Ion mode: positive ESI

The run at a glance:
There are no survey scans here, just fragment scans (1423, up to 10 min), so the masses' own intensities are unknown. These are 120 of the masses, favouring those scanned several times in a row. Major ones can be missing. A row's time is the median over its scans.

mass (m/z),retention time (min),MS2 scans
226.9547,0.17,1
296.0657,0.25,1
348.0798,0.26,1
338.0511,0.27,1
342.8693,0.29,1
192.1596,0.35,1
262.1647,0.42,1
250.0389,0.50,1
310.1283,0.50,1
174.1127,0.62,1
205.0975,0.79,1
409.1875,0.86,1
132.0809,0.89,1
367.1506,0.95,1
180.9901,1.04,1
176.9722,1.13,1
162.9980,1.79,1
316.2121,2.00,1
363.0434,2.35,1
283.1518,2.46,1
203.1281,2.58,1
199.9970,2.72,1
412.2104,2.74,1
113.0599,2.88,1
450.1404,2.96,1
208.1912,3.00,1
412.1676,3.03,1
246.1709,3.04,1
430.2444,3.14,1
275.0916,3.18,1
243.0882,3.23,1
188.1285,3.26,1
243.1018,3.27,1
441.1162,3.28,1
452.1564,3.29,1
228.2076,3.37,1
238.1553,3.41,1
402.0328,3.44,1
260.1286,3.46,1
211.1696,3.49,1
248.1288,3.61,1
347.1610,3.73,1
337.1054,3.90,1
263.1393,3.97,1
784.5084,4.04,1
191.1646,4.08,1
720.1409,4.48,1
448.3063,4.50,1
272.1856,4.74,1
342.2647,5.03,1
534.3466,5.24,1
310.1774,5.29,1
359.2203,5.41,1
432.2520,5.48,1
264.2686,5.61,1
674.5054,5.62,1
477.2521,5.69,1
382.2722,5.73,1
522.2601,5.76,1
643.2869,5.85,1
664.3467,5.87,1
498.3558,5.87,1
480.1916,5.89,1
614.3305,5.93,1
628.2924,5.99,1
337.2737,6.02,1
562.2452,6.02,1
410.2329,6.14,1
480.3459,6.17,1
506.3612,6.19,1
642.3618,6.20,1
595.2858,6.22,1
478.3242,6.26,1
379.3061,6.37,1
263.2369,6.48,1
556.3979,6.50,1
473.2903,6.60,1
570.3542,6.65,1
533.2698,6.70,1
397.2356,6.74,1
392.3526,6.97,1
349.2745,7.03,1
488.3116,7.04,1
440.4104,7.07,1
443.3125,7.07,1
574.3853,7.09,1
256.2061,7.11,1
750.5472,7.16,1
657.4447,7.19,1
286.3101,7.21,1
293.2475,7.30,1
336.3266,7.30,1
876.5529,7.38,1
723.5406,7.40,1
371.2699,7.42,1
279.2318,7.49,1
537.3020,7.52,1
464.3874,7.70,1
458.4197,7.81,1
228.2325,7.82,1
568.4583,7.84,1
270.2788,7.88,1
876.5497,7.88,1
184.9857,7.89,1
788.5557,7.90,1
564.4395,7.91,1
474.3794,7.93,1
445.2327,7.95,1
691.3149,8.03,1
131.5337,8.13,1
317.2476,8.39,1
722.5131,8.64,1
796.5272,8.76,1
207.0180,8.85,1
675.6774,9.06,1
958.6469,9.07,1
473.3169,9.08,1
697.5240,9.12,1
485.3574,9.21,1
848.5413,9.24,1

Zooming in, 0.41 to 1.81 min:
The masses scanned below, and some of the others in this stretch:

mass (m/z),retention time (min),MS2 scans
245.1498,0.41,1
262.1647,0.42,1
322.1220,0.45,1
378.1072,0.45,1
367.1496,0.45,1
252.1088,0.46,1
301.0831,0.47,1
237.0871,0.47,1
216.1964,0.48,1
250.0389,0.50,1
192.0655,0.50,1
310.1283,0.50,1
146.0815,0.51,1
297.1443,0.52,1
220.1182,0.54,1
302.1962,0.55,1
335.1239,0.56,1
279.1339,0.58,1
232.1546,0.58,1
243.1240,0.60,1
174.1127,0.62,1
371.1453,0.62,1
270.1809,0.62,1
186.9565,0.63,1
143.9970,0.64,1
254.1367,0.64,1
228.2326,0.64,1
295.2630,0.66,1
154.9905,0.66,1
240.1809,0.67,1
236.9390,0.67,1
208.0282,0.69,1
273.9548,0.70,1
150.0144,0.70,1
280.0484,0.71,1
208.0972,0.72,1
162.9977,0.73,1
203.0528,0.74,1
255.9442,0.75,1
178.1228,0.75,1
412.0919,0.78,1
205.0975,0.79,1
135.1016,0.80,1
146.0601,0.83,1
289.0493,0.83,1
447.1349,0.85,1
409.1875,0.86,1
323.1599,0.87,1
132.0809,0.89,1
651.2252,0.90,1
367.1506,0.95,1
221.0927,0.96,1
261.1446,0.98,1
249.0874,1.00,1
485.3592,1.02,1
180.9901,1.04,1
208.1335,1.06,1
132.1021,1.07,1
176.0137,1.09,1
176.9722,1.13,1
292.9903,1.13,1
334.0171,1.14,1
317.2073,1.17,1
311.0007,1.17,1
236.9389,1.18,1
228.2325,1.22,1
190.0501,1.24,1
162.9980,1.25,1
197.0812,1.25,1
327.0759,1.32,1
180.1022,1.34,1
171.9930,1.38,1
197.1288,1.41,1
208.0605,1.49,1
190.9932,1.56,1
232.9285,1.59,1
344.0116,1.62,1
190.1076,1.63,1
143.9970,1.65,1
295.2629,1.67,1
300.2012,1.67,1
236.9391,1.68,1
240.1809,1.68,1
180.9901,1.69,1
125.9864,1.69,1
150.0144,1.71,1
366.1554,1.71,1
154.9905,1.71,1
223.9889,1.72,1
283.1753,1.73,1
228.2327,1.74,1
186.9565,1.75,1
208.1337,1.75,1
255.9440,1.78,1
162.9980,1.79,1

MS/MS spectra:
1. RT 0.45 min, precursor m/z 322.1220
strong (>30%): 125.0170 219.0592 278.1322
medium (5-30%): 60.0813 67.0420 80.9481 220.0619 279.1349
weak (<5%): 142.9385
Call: Neutral losses: CO2 to 278.1322. Ranked ion formulas (unconfirmed): C15H20N3O3S+, score 0.81. If right, neutral C15H19N3O3S, [M+H]+. Under C15H20N3O3S+: fragments: 278.1322 C14H20N3OS+, 219.0592 C11H11N2OS+, 125.0170 C5H5N2S+, 60.0813 C3H10N+. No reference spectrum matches.

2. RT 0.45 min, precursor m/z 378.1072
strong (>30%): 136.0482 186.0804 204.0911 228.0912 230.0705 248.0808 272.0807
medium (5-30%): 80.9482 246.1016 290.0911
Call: No formula scored well. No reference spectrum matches.

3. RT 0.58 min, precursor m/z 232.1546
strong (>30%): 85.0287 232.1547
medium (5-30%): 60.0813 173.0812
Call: CAR 4:0, C11H21NO4, [M+H]+; acylcarnitine by its class-specific fragments.
Peak assignments:
m/z 60.0813 C3H10N+ (loss of C8H12O4)
m/z 85.0287 C4H5O2+ (loss of C7H17NO2)
m/z 173.0812 C8H13O4+ (loss of C3H9N)
m/z 232.1547 C11H22NO4+ (precursor)

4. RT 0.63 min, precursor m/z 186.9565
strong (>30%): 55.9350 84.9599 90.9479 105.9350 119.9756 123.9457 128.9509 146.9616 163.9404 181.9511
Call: Likely inorganic or metal-containing ion. Estimated probability 0.80.

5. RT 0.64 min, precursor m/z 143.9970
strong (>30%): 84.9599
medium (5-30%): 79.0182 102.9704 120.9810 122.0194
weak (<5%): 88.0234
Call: Likely inorganic or metal-containing ion. Estimated probability 0.80.

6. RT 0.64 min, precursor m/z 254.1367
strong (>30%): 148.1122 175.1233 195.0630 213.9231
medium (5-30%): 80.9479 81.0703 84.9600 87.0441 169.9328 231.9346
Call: Elutes with scan 3, and together they fit one molecule, C11H21NO4, as [M+H]+ there and [M+Na]+ here. The ion is then C11H21NNaO4+.

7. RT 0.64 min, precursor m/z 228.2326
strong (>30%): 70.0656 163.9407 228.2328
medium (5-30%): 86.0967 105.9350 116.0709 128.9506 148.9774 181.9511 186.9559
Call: Composition C14H30NO+; not identified further. A better scan would help confirm this.

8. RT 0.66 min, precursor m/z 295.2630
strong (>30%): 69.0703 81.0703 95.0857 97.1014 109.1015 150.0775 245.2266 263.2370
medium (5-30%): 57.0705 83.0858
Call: Ion formula probably C19H35O2+. Estimated probability 0.64.
Peak assignments:
m/z 57.0705 C4H9+
m/z 69.0703 C5H9+
m/z 81.0703 C6H9+
m/z 83.0858 C6H11+
m/z 95.0857 C7H11+
m/z 97.1014 C7H13+ (loss of C12H22O2)
m/z 109.1015 C8H13+ (loss of C11H22O2)
m/z 245.2266 C18H29+
m/z 263.2370 C18H31O+ (loss of CH4O)

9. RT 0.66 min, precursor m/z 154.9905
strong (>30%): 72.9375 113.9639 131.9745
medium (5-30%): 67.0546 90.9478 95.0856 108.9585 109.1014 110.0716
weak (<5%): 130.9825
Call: Likely inorganic or metal-containing ion. Estimated probability 0.80.

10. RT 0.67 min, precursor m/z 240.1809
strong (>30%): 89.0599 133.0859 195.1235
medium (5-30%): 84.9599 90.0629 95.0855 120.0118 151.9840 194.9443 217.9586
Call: Likely 3,6,9,12-Tetraoxatetradecan-1-ol, CCOCCOCCOCCOCCO (C10H22O5, [M+NH4]+). A better scan would help confirm this. Estimated probability 0.72.
Candidates for C10H22O5 [M+NH4]+, with the chance of each:
0.72 3,6,9,12-Tetraoxatetradecan-1-ol, CCOCCOCCOCCOCCO
0.28 none of these
Peak assignments:
m/z 89.0599 C4H9O2+
m/z 95.0855 C7H11+
m/z 195.1235 C8H19O5+ (loss of C2H7N)

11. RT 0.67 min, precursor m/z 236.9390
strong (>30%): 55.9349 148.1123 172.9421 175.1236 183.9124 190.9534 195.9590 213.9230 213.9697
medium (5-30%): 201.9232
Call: Likely inorganic or metal-containing ion. Estimated probability 0.80.

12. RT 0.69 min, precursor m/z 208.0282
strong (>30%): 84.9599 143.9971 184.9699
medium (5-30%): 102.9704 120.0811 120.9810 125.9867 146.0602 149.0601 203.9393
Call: Likely inorganic or metal-containing ion. Estimated probability 0.80.

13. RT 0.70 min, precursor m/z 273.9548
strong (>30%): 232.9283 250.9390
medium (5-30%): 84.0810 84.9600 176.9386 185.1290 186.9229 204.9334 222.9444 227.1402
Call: Likely inorganic or metal-containing ion. Estimated probability 0.80.

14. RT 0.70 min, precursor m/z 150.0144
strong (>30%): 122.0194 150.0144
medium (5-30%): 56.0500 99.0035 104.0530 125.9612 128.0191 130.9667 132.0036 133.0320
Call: Neutral losses: H2O to 132.0036, CO to 122.0194. No formula scored well. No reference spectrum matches.

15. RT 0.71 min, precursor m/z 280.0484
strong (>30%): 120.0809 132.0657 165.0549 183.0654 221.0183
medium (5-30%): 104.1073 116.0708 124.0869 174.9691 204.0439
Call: Small ions: 132.0657 C5H10NO3+, 120.0809 C8H10N+, 116.0708 C5H10NO2+. No formula scored well. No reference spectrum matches.

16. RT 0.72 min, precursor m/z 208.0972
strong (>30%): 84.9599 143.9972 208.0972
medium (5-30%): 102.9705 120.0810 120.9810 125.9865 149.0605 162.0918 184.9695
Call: Ion formula probably C11H14NO3+. Some main peaks are unassigned, so the spectrum may be mixed.

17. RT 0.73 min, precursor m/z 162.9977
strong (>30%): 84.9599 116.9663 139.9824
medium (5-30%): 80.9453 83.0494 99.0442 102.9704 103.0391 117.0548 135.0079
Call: Likely inorganic or metal-containing ion. A better scan would help confirm this. Estimated probability 0.75.

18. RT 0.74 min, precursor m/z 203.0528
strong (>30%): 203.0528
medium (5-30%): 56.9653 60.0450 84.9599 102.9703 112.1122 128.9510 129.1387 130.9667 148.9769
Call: Ion formula probably C6H12NaO6+. Some main peaks are unassigned, so the spectrum may be mixed.

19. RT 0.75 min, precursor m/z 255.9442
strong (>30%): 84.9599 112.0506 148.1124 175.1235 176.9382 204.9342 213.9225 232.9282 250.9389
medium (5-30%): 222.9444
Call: Likely inorganic or metal-containing ion. A better scan would help confirm this. Estimated probability 0.78.

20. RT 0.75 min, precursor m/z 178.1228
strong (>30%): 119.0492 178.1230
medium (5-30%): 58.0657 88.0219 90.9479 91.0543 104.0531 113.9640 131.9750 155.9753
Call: Composition C11H16NO+; not identified further.

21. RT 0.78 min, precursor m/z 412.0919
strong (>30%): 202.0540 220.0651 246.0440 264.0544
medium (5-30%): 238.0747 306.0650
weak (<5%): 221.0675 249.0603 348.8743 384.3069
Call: Ranked ion formulas (unconfirmed): C14H22NO11S+, score 0.18. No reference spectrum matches.

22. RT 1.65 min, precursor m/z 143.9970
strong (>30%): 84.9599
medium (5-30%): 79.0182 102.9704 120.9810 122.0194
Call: Likely inorganic or metal-containing ion. Estimated probability 0.80.

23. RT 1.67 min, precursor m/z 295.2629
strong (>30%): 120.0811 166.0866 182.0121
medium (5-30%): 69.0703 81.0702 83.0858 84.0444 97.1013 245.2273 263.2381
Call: Neutral losses: CH4O to 263.2381. Small ions: 97.1013 C7H13+, 84.0444 C4H6NO+, 83.0858 C6H11+, 81.0702 C6H9+, 69.0703 C5H9+. No formula scored well. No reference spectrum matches.

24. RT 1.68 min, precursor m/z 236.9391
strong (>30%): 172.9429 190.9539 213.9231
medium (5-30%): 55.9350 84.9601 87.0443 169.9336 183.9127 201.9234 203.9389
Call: Likely inorganic or metal-containing ion. Estimated probability 0.80.

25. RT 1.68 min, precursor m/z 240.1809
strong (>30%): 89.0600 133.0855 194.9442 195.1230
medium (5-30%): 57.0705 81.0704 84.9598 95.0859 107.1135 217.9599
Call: C10H26NO5+; most likely C10H22O5 as [M+NH4]+. No structure assigned. Estimated probability 0.77.
Candidates for C10H22O5 [M+NH4]+, with the chance of each:
0.47 3,6,9,12-Tetraoxatetradecan-1-ol, CCOCCOCCOCCOCCO
0.53 none of these
Peak assignments:
m/z 57.0705 C4H9+
m/z 81.0704 C6H9+
m/z 89.0600 C4H9O2+
m/z 95.0859 C7H11+
m/z 195.1230 C8H19O5+ (loss of C2H7N)

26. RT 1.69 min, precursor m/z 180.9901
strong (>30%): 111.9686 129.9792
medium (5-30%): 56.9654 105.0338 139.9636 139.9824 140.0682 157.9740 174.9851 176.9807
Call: Likely inorganic or metal-containing ion. A better scan would help confirm this. Estimated probability 0.78.

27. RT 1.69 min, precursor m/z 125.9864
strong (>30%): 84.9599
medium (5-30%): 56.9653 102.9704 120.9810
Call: Reads as calcium adduct ion (CaC3H4NO2+). Estimated probability 0.65.

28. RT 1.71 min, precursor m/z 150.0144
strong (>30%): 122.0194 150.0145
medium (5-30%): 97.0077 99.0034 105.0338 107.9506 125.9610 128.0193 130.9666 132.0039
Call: Neutral losses: H2O to 132.0039, CO to 122.0194. No formula scored well. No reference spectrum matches.

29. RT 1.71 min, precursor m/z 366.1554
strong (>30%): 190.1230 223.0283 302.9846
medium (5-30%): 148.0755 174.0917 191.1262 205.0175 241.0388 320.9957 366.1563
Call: Composition C18H24NO7+; not identified further. A better scan would help confirm this.

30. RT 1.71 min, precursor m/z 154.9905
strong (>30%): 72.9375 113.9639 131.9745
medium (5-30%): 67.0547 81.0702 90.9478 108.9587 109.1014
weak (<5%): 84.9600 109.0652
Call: Likely inorganic or metal-containing ion. Estimated probability 0.80.

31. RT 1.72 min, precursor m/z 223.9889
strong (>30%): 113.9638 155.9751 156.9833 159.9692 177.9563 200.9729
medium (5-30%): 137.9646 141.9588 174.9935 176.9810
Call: Likely inorganic or metal-containing ion. Estimated probability 0.80.

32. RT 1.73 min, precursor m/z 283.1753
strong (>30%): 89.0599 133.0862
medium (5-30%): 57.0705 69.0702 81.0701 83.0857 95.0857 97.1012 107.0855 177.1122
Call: Likely Hexaethylene glycol, OCCOCCOCCOCCOCCOCCO (C12H26O7, [M+H]+). Estimated probability 0.89.
Candidates for C12H26O7 [M+H]+, with the chance of each:
0.89 Hexaethylene glycol, OCCOCCOCCOCCOCCOCCO
0.11 none of these
Peak assignments:
m/z 57.0705 C4H9+
m/z 69.0702 C5H9+
m/z 81.0701 C6H9+
m/z 83.0857 C6H11+
m/z 89.0599 C4H9O2+ (*CCOCCO)
m/z 95.0857 C7H11+
m/z 97.1012 C7H13+
m/z 107.0855 C8H11+
m/z 133.0862 C6H13O3+ (*CCOCCOCCO)
m/z 177.1122 C8H17O4+ (*CCOCCOCCOCCO)

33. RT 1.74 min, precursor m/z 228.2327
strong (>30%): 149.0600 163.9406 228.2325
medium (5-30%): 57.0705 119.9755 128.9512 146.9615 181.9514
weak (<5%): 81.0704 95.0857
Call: Likely inorganic or metal-containing ion. A better scan would help confirm this. Estimated probability 0.78.

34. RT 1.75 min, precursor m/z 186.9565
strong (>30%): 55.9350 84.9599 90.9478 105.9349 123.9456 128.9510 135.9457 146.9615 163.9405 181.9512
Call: Likely inorganic or metal-containing ion. Estimated probability 0.80.

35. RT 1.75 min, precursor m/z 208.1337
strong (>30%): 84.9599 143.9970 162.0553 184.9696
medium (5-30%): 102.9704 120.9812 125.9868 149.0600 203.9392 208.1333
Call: Ion formula probably C12H18NO2+. Some main peaks are unassigned, so the spectrum may be mixed.

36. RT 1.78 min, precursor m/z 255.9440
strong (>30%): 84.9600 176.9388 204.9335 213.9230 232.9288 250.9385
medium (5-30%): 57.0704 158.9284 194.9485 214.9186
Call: Likely inorganic or metal-containing ion. Estimated probability 0.80.

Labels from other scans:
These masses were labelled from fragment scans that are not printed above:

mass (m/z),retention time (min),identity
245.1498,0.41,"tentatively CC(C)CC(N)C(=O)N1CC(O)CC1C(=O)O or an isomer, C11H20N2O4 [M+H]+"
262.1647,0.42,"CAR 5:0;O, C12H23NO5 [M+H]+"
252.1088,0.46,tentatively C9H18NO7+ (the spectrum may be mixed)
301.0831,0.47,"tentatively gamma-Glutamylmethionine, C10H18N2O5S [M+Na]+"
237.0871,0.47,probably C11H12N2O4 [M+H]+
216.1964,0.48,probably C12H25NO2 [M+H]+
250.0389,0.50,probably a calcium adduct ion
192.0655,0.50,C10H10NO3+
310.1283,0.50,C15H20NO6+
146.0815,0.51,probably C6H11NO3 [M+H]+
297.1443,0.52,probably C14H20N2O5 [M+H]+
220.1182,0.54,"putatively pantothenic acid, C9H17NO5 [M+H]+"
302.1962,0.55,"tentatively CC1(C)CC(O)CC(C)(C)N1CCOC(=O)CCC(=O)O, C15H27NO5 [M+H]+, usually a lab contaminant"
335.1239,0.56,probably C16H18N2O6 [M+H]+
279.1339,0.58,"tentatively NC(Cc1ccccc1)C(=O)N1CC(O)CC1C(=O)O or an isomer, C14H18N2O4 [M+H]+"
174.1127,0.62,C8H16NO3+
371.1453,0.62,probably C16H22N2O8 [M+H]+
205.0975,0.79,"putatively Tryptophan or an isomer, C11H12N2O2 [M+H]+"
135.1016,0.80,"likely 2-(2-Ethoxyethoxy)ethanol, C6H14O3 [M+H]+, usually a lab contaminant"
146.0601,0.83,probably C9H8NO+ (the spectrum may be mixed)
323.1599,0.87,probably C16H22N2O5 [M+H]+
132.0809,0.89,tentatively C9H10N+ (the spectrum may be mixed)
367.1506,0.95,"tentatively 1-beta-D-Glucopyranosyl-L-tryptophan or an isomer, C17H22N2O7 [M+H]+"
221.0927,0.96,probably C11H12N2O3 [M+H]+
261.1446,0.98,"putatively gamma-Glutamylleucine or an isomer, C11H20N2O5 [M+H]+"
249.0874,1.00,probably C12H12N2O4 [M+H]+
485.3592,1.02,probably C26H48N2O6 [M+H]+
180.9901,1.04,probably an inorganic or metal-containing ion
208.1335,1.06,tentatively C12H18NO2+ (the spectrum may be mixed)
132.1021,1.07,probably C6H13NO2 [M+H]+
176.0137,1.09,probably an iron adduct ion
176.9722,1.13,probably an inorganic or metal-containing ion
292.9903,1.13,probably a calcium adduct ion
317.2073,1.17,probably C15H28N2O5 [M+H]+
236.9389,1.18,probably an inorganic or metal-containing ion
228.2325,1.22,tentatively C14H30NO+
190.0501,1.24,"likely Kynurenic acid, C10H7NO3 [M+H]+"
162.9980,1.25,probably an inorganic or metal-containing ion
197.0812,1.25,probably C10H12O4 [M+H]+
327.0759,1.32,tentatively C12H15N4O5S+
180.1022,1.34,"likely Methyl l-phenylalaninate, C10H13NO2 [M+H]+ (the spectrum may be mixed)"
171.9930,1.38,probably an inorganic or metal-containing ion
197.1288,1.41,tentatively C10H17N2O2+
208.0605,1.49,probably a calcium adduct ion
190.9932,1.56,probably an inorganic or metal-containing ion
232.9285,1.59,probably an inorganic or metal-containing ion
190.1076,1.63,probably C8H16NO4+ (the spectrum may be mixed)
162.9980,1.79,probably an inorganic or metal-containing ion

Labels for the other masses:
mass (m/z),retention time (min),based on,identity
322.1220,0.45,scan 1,no label
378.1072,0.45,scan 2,no label
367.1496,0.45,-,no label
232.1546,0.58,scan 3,"CAR 4:0, C11H21NO4 [M+H]+"
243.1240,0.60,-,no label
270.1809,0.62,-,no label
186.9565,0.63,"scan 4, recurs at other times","probably an inorganic or metal-containing ion (perhaps background, or a peak's tail)"
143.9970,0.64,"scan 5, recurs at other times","probably an inorganic or metal-containing ion (perhaps background, or a peak's tail)"
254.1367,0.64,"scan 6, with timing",probably [M+Na]+ of the molecule that gives 232.1546 (CAR 4:0)
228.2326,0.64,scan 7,probably C14H30NO+
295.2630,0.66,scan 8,tentatively C19H35O2+
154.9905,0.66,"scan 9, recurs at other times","probably an inorganic or metal-containing ion (perhaps background, or a peak's tail)"
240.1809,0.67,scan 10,"likely 3,6,9,12-Tetraoxatetradecan-1-ol, C10H22O5 [M+NH4]+, usually a lab contaminant"
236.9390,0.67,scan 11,probably an inorganic or metal-containing ion
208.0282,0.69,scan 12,probably an inorganic or metal-containing ion
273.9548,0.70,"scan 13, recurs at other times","probably an inorganic or metal-containing ion (perhaps background, or a peak's tail)"
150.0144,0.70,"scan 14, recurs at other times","no label (perhaps background, or a peak's tail)"
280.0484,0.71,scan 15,no label
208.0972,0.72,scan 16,tentatively C11H14NO3+ (the spectrum may be mixed)
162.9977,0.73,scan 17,probably an inorganic or metal-containing ion
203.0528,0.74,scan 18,tentatively C6H12NaO6+ (the spectrum may be mixed)
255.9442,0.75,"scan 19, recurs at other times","probably an inorganic or metal-containing ion (perhaps background, or a peak's tail)"
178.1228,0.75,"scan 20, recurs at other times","probably C11H16NO+ (perhaps background, or a peak's tail)"
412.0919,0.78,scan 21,no label
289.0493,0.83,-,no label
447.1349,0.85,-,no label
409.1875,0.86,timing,probably [2M+H]+ of the molecule that gives 205.0975 (putatively Tryptophan or an isomer)
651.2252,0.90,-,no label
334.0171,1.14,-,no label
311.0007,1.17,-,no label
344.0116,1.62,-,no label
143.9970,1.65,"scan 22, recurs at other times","probably an inorganic or metal-containing ion (perhaps background, or a peak's tail)"
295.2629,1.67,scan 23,no label
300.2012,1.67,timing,"probably [M+NH4]+ of the molecule that gives 283.1753 (likely Hexaethylene glycol), usually a lab contaminant"
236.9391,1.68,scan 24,probably an inorganic or metal-containing ion
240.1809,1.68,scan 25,probably C10H22O5 [M+NH4]+
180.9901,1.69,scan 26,probably an inorganic or metal-containing ion
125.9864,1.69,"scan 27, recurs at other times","probably a calcium adduct ion (perhaps background, or a peak's tail)"
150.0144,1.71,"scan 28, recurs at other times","no label (perhaps background, or a peak's tail)"
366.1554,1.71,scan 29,probably C18H24NO7+
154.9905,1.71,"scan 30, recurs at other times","probably an inorganic or metal-containing ion (perhaps background, or a peak's tail)"
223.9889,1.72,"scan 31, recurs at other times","probably an inorganic or metal-containing ion (perhaps background, or a peak's tail)"
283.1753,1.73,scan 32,"likely Hexaethylene glycol, C12H26O7 [M+H]+, usually a lab contaminant"
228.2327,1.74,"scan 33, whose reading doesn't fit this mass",no label
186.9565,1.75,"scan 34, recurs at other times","probably an inorganic or metal-containing ion (perhaps background, or a peak's tail)"
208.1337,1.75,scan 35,tentatively C12H18NO2+ (the spectrum may be mixed)
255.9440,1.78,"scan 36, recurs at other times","probably an inorganic or metal-containing ion (perhaps background, or a peak's tail)"

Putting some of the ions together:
- At 0.58 min, 2 masses probably come from one molecule, CAR 4:0 (C11H21NO4): 232.1546 [M+H]+ and 254.1367 [M+Na]+.
- At 0.79 min, 2 masses probably come from one molecule, putatively Tryptophan or an isomer (C11H12N2O2): 205.0975 [M+H]+ and 409.1875 [2M+H]+.
- At 1.73 min, 2 masses probably come from one molecule, likely Hexaethylene glycol (C12H26O7), usually a lab contaminant: 283.1753 [M+H]+ and 300.2012 [M+NH4]+.